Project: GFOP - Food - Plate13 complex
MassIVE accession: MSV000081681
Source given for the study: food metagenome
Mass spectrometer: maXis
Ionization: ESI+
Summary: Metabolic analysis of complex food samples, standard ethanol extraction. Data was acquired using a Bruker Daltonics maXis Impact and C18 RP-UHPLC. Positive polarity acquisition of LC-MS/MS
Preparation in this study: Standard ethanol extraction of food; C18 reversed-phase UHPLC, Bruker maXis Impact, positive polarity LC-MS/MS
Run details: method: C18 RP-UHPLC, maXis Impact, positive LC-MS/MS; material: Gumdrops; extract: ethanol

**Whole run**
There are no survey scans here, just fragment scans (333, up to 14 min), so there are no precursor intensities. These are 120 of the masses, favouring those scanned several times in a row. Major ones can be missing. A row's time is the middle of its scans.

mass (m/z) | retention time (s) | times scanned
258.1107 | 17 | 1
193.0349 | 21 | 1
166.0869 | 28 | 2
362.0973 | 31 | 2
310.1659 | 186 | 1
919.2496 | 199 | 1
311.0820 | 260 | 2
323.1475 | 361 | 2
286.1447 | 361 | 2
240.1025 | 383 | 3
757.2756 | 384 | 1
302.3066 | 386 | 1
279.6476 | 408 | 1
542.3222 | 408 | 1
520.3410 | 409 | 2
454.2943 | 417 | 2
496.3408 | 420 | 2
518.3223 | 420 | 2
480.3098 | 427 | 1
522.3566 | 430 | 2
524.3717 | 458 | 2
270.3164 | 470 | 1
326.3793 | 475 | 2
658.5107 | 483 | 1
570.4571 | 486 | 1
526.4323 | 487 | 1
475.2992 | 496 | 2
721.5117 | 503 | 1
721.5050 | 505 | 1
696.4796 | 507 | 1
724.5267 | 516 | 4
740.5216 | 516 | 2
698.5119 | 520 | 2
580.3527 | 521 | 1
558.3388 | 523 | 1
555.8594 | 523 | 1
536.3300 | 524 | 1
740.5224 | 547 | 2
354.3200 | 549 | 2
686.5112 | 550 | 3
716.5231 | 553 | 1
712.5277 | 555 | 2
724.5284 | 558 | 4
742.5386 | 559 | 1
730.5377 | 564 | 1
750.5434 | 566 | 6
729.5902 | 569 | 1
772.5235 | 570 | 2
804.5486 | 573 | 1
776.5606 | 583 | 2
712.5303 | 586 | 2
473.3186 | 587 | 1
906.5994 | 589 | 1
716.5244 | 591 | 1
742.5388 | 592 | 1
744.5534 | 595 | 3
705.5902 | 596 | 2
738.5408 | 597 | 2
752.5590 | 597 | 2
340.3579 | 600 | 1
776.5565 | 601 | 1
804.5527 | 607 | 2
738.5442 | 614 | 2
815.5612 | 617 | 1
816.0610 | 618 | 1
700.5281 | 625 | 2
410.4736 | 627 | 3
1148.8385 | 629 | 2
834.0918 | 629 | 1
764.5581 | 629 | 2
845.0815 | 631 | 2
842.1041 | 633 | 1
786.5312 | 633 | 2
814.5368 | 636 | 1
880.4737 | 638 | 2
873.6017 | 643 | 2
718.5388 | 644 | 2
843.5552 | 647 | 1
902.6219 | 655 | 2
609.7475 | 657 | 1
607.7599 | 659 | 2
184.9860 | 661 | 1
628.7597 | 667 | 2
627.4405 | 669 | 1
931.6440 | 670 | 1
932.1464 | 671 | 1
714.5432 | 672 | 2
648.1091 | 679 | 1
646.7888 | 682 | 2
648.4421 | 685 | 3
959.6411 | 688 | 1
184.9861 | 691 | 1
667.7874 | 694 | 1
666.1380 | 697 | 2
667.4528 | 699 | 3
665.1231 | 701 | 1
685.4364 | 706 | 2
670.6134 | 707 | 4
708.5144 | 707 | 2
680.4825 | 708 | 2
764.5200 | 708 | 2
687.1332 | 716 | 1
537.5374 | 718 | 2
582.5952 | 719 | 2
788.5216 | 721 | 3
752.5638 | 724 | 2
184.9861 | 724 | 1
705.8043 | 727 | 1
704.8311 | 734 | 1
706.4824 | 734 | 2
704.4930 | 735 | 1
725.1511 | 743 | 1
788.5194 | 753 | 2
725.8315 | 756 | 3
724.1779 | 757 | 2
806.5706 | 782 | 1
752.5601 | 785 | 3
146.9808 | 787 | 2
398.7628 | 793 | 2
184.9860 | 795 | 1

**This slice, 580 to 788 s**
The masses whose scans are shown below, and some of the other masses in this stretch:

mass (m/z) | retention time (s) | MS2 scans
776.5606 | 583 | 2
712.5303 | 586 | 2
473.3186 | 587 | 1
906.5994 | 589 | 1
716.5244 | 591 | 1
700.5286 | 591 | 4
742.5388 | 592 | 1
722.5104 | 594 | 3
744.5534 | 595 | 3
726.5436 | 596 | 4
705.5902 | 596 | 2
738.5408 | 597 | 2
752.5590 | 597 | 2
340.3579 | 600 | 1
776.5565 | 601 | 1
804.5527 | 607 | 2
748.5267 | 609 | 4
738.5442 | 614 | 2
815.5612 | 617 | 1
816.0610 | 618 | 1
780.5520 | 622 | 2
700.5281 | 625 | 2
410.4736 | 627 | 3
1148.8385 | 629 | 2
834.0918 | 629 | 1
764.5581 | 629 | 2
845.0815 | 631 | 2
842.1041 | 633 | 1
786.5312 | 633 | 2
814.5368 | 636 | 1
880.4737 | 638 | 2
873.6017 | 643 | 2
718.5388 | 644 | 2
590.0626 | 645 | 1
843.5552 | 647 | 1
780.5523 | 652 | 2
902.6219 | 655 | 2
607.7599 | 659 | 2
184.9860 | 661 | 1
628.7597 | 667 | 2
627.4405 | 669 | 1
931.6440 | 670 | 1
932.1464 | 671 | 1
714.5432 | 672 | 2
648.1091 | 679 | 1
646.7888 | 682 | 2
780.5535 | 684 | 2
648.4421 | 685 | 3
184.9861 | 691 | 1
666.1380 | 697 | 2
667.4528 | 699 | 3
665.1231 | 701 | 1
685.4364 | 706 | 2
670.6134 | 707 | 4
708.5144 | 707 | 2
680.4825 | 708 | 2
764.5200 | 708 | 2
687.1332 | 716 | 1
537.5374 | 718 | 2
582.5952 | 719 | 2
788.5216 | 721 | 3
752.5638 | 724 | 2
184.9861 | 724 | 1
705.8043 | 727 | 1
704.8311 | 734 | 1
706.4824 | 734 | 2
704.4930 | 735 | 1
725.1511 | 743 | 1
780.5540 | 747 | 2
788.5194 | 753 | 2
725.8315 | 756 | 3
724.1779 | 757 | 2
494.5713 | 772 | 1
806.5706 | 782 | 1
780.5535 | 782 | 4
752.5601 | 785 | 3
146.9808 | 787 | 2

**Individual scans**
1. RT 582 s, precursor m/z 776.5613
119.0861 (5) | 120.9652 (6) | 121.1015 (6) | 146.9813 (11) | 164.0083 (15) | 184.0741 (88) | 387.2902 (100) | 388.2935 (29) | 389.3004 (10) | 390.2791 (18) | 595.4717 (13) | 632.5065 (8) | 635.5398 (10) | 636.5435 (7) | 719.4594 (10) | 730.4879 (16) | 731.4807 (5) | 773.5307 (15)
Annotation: The ion is C45H79NO7P+. Likely class: Glycerophospholipids.
Peak assignments:
  m/z 119.0861 C9H11+
  m/z 121.1015 C9H13+
  m/z 387.2902 C25H39O3+

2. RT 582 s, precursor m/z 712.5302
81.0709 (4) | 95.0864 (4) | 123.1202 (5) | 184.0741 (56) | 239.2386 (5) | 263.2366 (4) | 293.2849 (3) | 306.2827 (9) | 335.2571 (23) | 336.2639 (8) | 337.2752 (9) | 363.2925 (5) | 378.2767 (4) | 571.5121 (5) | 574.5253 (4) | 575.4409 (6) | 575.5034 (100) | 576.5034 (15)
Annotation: [M+H]+ of PC O-32:4, C40H74NO7P (rule-based lipid annotation). Sum composition; the individual chains are not resolved.
Peak assignments:
  m/z 81.0709 C6H9+
  m/z 239.2386 C16H31O+
  m/z 263.2366 C18H31O+
  m/z 337.2752 C21H37O3+
  m/z 363.2925 C23H39O3+
  m/z 378.2767 C19H41NO4P+
  m/z 571.5121 C38H67O3+ (C2H8NO4P lost)
  m/z 575.5034 C37H67O4+ (C3H8NO3P lost)
  m/z 576.5034 C36H66NO4+ (C4H9O3P lost)

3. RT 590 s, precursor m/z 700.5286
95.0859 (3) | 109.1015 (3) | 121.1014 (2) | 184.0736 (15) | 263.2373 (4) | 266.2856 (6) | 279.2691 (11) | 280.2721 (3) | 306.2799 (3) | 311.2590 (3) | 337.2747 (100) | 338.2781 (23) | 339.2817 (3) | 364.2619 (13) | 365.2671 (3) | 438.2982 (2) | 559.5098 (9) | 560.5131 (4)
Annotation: The ion is C39H75NO7P+. Likely class: Glycerophospholipids.
Peak assignments:
  m/z 266.2856 C18H36N+
  m/z 279.2691 C19H35O+
  m/z 337.2747 C21H37O3+
  m/z 364.2619 C18H39NO4P+
  m/z 559.5098 C37H67O3+ (C2H8NO4P lost)

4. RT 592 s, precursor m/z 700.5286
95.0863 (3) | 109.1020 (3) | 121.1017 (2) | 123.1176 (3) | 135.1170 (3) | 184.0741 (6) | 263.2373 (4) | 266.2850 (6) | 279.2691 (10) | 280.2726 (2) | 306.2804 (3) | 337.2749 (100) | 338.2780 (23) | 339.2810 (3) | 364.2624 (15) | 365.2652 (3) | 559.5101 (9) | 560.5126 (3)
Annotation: The ion is C39H75NO7P+. Likely class: Glycerophospholipids.
Peak assignments:
  m/z 263.2373 C18H31O+
  m/z 266.2850 C18H36N+
  m/z 279.2691 C19H35O+
  m/z 337.2749 C21H37O3+
  m/z 364.2624 C18H39NO4P+
  m/z 559.5101 C37H67O3+ (C2H8NO4P lost)

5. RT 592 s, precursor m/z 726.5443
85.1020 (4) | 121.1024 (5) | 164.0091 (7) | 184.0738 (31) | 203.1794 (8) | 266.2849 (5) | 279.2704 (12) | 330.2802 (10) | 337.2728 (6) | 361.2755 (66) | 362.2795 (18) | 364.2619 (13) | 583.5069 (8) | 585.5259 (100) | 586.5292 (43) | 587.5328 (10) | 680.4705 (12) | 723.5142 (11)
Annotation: The ion is C41H77NO7P+. Likely class: Glycerophospholipids.
Peak assignments:
  m/z 85.1020 C6H13+
  m/z 121.1024 C9H13+
  m/z 203.1794 C15H23+
  m/z 266.2849 C18H36N+
  m/z 279.2704 C19H35O+
  m/z 330.2802 C22H36NO+
  m/z 361.2755 C23H37O3+
  m/z 364.2619 C18H39NO4P+
  m/z 585.5259 C39H69O3+ (C2H8NO4P lost)

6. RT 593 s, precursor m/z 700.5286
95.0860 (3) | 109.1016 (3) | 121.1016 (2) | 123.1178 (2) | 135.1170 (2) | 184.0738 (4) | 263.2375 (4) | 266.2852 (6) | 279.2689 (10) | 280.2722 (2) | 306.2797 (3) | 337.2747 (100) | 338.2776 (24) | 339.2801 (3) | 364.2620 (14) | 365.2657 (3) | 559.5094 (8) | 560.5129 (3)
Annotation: C39H75NO7P+; most likely C39H74NO7P as [M+H]+. No structure assigned. Likely class: Glycerophospholipids.
Peak assignments:
  m/z 263.2375 C18H31O+
  m/z 266.2852 C18H36N+
  m/z 279.2689 C19H35O+
  m/z 337.2747 C21H37O3+
  m/z 364.2620 C18H39NO4P+
  m/z 559.5094 C37H67O3+ (C2H8NO4P lost)

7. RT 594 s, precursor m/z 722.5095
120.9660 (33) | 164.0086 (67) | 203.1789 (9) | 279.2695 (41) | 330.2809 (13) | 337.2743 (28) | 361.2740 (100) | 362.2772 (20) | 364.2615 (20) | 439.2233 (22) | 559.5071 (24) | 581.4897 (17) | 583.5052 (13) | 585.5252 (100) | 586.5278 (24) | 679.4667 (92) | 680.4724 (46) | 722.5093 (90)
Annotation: Comes out with scan 6, and the two masses fit one molecule, C39H74NO7P, as [M+H]+ there and [M+Na]+ here. The ion is then C39H74NNaO7P+.
Peak assignments:
  m/z 164.0086 C2H8NNaO4P+
  m/z 279.2695 C19H35O+
  m/z 330.2809 C22H36NO+
  m/z 439.2233 C21H37NaO6P+
  m/z 581.4897 C37H66NaO3+ (C2H8NO4P lost)
  m/z 583.5052 C37H68NaO3+ (C2H6NO4P lost)
  m/z 585.5252 C37H70NaO3+ (C2H4NO4P lost)
  m/z 679.4667 C37H69NaO7P+ (C2H5N lost)
  m/z 722.5093 precursor

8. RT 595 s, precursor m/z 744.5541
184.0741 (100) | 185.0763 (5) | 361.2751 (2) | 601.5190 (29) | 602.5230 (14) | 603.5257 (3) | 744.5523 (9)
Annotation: The ion is C41H79NO8P+. Likely class: Glycerophospholipids.
Peak assignments:
  m/z 601.5190 C39H69O4+
  m/z 744.5523 precursor

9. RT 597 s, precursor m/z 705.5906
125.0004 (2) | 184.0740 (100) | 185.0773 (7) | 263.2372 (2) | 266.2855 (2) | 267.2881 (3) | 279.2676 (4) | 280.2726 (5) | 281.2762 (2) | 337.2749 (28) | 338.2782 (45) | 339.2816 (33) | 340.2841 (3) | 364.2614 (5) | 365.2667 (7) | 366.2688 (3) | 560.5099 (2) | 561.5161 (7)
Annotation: Fragments are those of a sphingomyelin. Mass fits SM 34:0;O2, C39H81N2O6P, as [M+H]+. Sum composition; the individual chains are not resolved.
Peak assignments:
  m/z 279.2676 C19H35O+
  m/z 337.2749 C21H37O3+
  m/z 364.2614 C18H39NO4P+

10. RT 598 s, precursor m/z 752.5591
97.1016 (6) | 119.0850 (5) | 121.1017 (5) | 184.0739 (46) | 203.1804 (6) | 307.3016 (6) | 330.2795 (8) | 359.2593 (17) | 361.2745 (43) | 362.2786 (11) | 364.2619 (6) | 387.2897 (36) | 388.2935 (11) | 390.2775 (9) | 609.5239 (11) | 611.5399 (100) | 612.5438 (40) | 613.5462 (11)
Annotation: The ion is C43H79NO7P+. Likely class: Glycerophospholipids.
Peak assignments:
  m/z 97.1016 C7H13+
  m/z 119.0850 C9H11+
  m/z 121.1017 C9H13+
  m/z 203.1804 C15H23+
  m/z 307.3016 C21H39O+
  m/z 330.2795 C22H36NO+
  m/z 359.2593 C23H35O3+
  m/z 361.2745 C23H37O3+
  m/z 364.2619 C18H39NO4P+
  m/z 387.2897 C25H39O3+
  m/z 390.2775 C20H41NO4P+
  m/z 611.5399 C41H71O3+ (C2H8NO4P lost)

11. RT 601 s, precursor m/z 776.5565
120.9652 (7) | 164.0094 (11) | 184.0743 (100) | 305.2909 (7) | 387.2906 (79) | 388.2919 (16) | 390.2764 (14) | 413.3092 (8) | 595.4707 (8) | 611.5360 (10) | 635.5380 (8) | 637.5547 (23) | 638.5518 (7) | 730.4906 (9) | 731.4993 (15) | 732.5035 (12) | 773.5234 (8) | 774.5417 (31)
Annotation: The ion is C45H79NO7P+. Likely class: Glycerophospholipids.
Peak assignments:
  m/z 387.2906 C25H39O3+
  m/z 390.2764 C20H41NO4P+
  m/z 637.5547 C43H73O3+ (C2H6NO4P lost)
  m/z 731.4993 C43H72O7P+ (C2H7N lost)

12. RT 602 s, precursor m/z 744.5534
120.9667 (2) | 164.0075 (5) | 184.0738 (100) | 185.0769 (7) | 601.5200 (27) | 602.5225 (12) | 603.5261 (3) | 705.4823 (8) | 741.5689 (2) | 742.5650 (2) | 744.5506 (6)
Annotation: The ion is C41H79NO8P+. Likely class: Glycerophospholipids.
Peak assignments:
  m/z 601.5200 C39H69O4+
  m/z 744.5506 precursor

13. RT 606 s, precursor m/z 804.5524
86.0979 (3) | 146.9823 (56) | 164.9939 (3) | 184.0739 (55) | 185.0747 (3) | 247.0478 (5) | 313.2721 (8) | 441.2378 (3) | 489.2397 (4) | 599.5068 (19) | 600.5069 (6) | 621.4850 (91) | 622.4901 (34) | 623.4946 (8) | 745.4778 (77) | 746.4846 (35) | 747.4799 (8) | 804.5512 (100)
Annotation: C44H80NNaO8P+; most likely C44H80NO8P as [M+Na]+. No structure assigned. Likely class: Glycerophospholipids.
Peak assignments:
  m/z 146.9823 C2H5NaO4P+
  m/z 489.2397 C25H39NaO6P+
  m/z 745.4778 C41H71NaO8P+ (C3H9N lost)
  m/z 746.4846 C41H72NaO8P+•
  m/z 804.5512 precursor

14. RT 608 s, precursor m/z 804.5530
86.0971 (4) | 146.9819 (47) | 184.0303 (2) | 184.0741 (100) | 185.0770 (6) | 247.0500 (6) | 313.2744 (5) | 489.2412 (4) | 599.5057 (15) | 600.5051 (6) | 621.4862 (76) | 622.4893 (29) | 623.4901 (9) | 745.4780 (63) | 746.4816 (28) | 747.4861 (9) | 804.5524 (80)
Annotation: The ion is C44H80NNaO8P+. Likely class: Glycerophospholipids.
Peak assignments:
  m/z 146.9819 C2H5NaO4P+
  m/z 247.0500 C11H13NaO3P+
  m/z 313.2744 C19H37O3+
  m/z 745.4780 C41H71NaO8P+ (C3H9N lost)
  m/z 804.5524 precursor

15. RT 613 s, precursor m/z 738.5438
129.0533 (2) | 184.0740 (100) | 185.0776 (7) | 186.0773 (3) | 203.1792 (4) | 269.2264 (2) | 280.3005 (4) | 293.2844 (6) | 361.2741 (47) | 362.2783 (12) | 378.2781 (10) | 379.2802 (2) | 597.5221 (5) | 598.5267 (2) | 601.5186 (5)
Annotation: ether phosphatidylcholine; PC O-34:5; C42H76NO7P; [M+H]+.
Peak assignments:
  m/z 203.1792 C15H23+
  m/z 293.2844 C20H37O+
  m/z 361.2741 C23H37O3+
  m/z 378.2781 C19H41NO4P+
  m/z 601.5186 C39H69O4+ (C3H8NO3P lost)

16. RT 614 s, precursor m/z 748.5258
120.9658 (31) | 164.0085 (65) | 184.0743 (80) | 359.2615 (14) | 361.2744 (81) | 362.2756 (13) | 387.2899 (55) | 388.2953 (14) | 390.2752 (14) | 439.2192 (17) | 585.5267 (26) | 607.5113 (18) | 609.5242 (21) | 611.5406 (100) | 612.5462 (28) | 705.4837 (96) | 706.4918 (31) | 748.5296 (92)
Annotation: Tentative composition C41H76NNaO7P+. Likely class: Glycerophospholipids.
Peak assignments:
  m/z 164.0085 C2H8NNaO4P+
  m/z 390.2752 C18H42NNaO4P+
  m/z 611.5406 C39H72NaO3+ (C2H4NO4P lost)
  m/z 705.4837 C39H71NaO7P+ (C2H5N lost)
  m/z 706.4918 C39H72NaO7P+•
  m/z 748.5296 precursor

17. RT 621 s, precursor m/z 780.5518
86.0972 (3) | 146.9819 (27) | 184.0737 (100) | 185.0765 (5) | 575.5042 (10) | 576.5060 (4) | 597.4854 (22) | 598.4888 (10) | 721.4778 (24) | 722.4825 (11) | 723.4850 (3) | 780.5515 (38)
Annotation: Tentative composition C42H80NNaO8P+. Likely class: Glycerophospholipids.
Peak assignments:
  m/z 146.9819 C2H5NaO4P+
  m/z 721.4778 C39H71NaO8P+ (C3H9N lost)
  m/z 780.5515 precursor

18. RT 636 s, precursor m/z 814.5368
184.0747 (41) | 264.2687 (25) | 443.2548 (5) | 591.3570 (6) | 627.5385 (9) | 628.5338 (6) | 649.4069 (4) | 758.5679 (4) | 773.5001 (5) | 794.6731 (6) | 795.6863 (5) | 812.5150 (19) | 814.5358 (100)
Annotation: Precursor ion composition C47H77NO8P+; no structure assigned.
Peak assignments:
  m/z 264.2687 C18H34N+
  m/z 443.2548 C23H40O6P+
  m/z 627.5385 C41H71O4+ (C6H6NO4P lost)
  m/z 628.5338 C40H70NO4+ (C7H7O4P lost)
  m/z 773.5001 C44H72NO8P+•
  m/z 814.5358 precursor

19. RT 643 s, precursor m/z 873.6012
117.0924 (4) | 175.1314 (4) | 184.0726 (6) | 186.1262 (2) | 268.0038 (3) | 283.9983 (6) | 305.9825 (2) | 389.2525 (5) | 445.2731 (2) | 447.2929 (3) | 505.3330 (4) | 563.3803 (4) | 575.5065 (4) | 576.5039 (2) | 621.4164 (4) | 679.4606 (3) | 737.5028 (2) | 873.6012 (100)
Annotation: By mass alone: 117.0924 C6H13O2+.

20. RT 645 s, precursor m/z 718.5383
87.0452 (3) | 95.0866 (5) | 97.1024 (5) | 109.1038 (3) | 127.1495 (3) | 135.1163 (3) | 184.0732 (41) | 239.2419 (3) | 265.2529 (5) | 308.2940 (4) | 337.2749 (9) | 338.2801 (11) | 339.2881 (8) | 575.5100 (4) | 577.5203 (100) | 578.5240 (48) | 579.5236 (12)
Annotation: The ion is C39H77NO8P+. Likely class: Glycerophospholipids.
Peak assignments:
  m/z 95.0866 C7H11+
  m/z 97.1024 C7H13+
  m/z 265.2529 C18H33O+
  m/z 337.2749 C21H37O3+
  m/z 577.5203 C37H69O4+ (C2H8NO4P lost)

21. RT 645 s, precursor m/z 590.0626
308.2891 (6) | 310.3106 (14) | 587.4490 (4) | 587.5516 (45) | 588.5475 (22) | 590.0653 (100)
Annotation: Reads as inorganic or metal-containing ion.

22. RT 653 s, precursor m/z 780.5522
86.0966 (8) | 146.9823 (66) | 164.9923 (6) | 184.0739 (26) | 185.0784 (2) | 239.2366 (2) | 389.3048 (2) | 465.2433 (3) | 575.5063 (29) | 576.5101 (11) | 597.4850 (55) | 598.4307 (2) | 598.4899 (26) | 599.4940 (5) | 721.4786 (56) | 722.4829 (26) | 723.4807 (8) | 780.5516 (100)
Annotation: The ion is C42H80NNaO8P+. Likely class: Glycerophospholipids.
Peak assignments:
  m/z 86.0966 C5H12N+
  m/z 146.9823 C2H5NaO4P+
  m/z 164.9923 C2H7NaO5P+
  m/z 721.4786 C39H71NaO8P+ (C3H9N lost)
  m/z 780.5516 precursor

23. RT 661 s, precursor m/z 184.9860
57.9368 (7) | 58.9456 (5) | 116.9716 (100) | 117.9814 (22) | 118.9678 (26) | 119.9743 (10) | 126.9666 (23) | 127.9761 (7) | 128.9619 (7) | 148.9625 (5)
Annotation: Reads as inorganic or metal-containing ion.

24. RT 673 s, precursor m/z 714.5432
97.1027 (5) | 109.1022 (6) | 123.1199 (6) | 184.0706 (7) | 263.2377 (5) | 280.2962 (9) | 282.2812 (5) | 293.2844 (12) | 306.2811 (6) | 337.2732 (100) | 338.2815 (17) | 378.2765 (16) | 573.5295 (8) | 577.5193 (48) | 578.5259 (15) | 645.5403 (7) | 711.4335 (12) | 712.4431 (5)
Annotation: The ion is C40H77NO7P+. Likely class: Glycerophospholipids.
Peak assignments:
  m/z 109.1022 C8H13+
  m/z 263.2377 C18H31O+
  m/z 282.2812 C18H36NO+
  m/z 293.2844 C20H37O+
  m/z 306.2811 C20H36NO+
  m/z 337.2732 C21H37O3+
  m/z 338.2815 C17H41NO3P+
  m/z 378.2765 C19H41NO4P+
  m/z 573.5295 C38H69O3+ (C2H8NO4P lost)
  m/z 577.5193 C37H69O4+ (C3H8NO3P lost)
  m/z 578.5259 C33H73NO4P+ (C7H4O3 lost)

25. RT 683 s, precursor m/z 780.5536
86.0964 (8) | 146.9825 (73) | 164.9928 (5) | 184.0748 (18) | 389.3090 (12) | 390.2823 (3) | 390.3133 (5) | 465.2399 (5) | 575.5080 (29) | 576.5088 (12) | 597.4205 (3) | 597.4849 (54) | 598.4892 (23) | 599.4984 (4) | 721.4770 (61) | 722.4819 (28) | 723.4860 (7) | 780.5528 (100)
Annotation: C42H80NNaO8P+; most likely C42H80NO8P as [M+Na]+. No structure assigned. Likely class: Glycerophospholipids.
Peak assignments:
  m/z 86.0964 C5H12N+
  m/z 146.9825 C2H5NaO4P+
  m/z 164.9928 C2H7NaO5P+
  m/z 390.2823 C27H36NO+
  m/z 465.2399 C23H39NaO6P+
  m/z 721.4770 C39H71NaO8P+ (C3H9N lost)
  m/z 780.5528 precursor

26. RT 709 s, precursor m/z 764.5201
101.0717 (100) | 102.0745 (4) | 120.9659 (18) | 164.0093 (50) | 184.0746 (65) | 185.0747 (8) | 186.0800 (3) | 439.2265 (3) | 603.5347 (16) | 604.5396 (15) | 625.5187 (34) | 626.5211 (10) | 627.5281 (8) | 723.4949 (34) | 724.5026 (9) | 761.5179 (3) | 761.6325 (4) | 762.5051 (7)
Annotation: Tentative composition C41H76NNaO8P+. Likely class: Glycerophospholipids.
Peak assignments:
  m/z 164.0093 C2H8NNaO4P+

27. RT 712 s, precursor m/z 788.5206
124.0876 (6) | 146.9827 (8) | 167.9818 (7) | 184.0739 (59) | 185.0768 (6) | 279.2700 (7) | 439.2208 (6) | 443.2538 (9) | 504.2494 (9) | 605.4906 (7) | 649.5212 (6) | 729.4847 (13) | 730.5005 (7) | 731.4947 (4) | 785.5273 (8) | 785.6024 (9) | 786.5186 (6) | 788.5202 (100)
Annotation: Tentative composition C43H76NNaO8P+.
Peak assignments:
  m/z 146.9827 C2H5NaO4P+
  m/z 167.9818 C4H4NNaO3P+
  m/z 279.2700 C19H35O+
  m/z 443.2538 C21H41NaO6P+
  m/z 504.2494 C25H40NNaO6P+

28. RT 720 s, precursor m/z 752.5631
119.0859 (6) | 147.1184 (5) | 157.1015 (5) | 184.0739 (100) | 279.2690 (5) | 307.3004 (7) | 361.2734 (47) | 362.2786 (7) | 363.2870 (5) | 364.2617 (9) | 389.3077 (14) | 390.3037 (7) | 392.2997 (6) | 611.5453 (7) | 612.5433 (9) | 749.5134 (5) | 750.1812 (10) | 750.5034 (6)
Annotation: The ion is C43H79NO7P+. Likely class: Glycerophospholipids.
Peak assignments:
  m/z 119.0859 C9H11+
  m/z 157.1015 C12H13+
  m/z 279.2690 C19H35O+
  m/z 307.3004 C21H39O+
  m/z 361.2734 C23H37O3+
  m/z 364.2617 C18H39NO4P+
  m/z 389.3077 C25H41O3+
  m/z 390.3037 C24H40NO3+
  m/z 611.5453 C41H71O3+ (C2H8NO4P lost)

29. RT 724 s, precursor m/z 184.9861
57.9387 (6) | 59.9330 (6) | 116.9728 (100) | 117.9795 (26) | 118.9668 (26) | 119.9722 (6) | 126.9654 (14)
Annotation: Reads as inorganic or metal-containing ion.

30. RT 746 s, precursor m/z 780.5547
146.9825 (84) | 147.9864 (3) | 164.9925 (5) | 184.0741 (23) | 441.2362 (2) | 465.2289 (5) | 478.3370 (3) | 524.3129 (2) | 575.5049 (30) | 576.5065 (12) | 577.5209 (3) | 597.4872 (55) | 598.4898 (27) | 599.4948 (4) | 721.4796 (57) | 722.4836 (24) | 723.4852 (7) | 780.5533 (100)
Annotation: C42H80NNaO8P+; most likely C42H80NO8P as [M+Na]+. No structure assigned. Likely class: Glycerophospholipids.
Peak assignments:
  m/z 146.9825 C2H5NaO4P+
  m/z 164.9925 C2H7NaO5P+
  m/z 721.4796 C39H71NaO8P+ (C3H9N lost)
  m/z 780.5533 precursor

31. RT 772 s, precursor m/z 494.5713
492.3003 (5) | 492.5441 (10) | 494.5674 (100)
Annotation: Reads as inorganic or metal-containing ion.

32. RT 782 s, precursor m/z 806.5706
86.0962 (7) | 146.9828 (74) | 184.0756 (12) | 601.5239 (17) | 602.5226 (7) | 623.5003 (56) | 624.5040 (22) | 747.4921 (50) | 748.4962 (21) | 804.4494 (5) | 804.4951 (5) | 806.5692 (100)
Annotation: Tentative composition C44H82NNaO8P+. Likely class: Glycerophospholipids.
Peak assignments:
  m/z 86.0962 C5H12N+
  m/z 146.9828 C2H5NaO4P+
  m/z 747.4921 C41H73NaO8P+ (C3H9N lost)
  m/z 806.5692 precursor

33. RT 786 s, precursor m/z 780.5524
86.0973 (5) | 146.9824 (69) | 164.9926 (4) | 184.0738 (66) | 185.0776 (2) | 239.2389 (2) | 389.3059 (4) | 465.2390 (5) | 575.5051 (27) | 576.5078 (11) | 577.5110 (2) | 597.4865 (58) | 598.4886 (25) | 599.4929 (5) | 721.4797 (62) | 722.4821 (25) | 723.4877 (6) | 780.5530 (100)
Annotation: The ion is C42H80NNaO8P+. Likely class: Glycerophospholipids.
Peak assignments:
  m/z 86.0973 C5H12N+
  m/z 146.9824 C2H5NaO4P+
  m/z 164.9926 C2H7NaO5P+
  m/z 465.2390 C23H39NaO6P+
  m/z 721.4797 C39H71NaO8P+ (C3H9N lost)
  m/z 780.5530 precursor

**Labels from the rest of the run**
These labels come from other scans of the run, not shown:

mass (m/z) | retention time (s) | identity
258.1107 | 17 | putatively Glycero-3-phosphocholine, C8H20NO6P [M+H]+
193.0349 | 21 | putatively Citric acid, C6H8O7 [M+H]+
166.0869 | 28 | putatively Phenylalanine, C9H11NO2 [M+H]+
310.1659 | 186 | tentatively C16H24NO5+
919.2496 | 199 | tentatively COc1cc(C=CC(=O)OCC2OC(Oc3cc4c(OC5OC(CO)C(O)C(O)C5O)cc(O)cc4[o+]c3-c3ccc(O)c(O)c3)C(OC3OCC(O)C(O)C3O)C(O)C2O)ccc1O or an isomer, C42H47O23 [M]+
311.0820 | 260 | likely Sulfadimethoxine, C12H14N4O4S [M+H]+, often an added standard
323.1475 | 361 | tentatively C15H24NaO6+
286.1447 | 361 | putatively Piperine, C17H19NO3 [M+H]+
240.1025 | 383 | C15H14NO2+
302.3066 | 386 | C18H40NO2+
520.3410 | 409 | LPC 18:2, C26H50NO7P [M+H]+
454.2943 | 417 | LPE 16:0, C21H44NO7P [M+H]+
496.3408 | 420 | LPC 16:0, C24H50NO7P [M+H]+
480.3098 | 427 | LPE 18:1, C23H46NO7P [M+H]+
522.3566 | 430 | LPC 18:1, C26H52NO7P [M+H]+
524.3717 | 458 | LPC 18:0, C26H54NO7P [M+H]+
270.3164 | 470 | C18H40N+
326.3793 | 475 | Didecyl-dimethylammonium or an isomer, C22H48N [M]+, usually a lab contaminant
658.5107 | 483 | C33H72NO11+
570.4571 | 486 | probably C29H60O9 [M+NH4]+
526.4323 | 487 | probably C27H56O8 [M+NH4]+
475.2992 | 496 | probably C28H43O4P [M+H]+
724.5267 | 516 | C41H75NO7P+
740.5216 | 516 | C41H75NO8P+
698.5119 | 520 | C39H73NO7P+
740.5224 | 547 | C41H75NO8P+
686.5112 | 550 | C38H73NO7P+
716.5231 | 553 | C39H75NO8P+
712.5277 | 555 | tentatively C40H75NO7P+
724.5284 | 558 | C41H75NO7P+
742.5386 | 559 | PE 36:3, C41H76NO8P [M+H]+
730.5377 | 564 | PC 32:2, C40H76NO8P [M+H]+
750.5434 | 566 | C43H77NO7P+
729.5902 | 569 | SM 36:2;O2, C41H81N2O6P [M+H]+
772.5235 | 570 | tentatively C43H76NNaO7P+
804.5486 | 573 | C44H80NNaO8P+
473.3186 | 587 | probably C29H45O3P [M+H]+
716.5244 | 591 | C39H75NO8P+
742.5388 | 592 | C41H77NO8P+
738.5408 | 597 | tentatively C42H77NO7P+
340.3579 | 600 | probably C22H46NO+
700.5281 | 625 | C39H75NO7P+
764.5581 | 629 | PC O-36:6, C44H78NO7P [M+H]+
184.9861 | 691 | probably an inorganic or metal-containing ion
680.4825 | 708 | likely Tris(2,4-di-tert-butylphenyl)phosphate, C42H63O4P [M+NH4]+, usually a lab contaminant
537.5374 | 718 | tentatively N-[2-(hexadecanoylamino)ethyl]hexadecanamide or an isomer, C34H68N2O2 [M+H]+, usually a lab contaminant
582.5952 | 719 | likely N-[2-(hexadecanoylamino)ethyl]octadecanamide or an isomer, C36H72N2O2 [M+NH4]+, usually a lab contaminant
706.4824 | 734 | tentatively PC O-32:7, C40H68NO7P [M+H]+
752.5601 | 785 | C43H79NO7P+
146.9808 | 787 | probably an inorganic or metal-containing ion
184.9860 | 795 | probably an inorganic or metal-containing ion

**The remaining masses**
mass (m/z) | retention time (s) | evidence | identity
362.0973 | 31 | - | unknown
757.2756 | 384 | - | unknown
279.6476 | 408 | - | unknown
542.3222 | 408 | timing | probably [M+Na]+ of the molecule that gives 520.3410 (LPC 18:2)
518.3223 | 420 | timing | probably [M+Na]+ of the molecule that gives 496.3408 (LPC 16:0)
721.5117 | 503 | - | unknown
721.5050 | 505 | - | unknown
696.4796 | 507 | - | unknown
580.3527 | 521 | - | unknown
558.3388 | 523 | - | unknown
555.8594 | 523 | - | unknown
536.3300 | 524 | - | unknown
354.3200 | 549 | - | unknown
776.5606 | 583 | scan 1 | C45H79NO7P+
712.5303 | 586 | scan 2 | PC O-32:4, C40H74NO7P [M+H]+
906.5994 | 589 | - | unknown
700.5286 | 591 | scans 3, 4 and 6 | probably C39H74NO7P [M+H]+
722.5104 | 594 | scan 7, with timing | probably [M+Na]+ of the molecule that gives 700.5286 (C39H74NO7P)
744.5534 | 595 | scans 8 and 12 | C41H79NO8P+
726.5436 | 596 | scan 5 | C41H77NO7P+
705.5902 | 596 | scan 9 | SM 34:0;O2, C39H81N2O6P [M+H]+
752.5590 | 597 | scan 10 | C43H79NO7P+
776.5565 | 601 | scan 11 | C45H79NO7P+
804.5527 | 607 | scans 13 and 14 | probably C44H80NO8P [M+Na]+
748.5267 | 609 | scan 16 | tentatively C41H76NNaO7P+
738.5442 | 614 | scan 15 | PC O-34:5, C42H76NO7P [M+H]+
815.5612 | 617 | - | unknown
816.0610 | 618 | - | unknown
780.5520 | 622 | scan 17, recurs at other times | tentatively C42H80NNaO8P+ (perhaps background, or a peak's tail)
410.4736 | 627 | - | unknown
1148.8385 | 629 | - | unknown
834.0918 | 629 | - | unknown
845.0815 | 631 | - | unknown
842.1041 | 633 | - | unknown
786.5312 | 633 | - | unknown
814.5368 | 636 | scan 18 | C47H77NO8P+
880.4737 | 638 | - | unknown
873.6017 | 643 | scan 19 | unknown
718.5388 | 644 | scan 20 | C39H77NO8P+
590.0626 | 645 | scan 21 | probably an inorganic or metal-containing ion
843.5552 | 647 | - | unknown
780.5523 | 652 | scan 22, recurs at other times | C42H80NNaO8P+ (perhaps background, or a peak's tail)
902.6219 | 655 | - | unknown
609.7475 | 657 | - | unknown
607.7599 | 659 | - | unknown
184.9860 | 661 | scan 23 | probably an inorganic or metal-containing ion
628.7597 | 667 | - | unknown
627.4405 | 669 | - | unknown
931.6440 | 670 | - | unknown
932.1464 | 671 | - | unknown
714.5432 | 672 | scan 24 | C40H77NO7P+
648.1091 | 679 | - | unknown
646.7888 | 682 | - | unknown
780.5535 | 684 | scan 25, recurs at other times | probably C42H80NO8P [M+Na]+ (perhaps background, or a peak's tail)
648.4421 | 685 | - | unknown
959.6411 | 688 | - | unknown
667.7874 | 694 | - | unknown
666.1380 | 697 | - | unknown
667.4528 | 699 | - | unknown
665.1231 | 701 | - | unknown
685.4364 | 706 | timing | probably [M+Na]+ of the molecule that gives 680.4825 (likely Tris(2,4-di-tert-butylphenyl)phosphate), usually a lab contaminant
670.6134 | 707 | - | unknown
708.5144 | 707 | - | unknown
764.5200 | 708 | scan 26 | tentatively C41H76NNaO8P+
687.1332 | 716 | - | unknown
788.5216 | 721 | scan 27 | tentatively C43H76NNaO8P+
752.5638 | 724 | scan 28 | C43H79NO7P+
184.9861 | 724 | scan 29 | probably an inorganic or metal-containing ion
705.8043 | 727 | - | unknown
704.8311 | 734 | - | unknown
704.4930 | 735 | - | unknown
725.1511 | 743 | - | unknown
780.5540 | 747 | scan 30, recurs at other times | probably C42H80NO8P [M+Na]+ (perhaps background, or a peak's tail)
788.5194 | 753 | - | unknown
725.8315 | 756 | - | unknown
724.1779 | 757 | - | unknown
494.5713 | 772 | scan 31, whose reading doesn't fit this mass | unknown
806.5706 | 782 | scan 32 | tentatively C44H82NNaO8P+
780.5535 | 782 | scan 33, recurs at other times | C42H80NNaO8P+ (perhaps background, or a peak's tail)
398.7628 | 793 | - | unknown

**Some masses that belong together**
- At 409 s, 2 masses probably come from one molecule, LPC 18:2 (C26H50NO7P): 520.3410 [M+H]+ and 542.3222 [M+Na]+.
- At 420 s, 2 masses probably come from one molecule, LPC 16:0 (C24H50NO7P): 496.3408 [M+H]+ and 518.3223 [M+Na]+.
- At 591 s, 2 masses probably come from one molecule, C39H74NO7P: 700.5286 [M+H]+ and 722.5104 [M+Na]+.
- At 708 s, 2 masses probably come from one molecule, likely Tris(2,4-di-tert-butylphenyl)phosphate (C42H63O4P), usually a lab contaminant: 680.4825 [M+NH4]+ and 685.4364 [M+Na]+.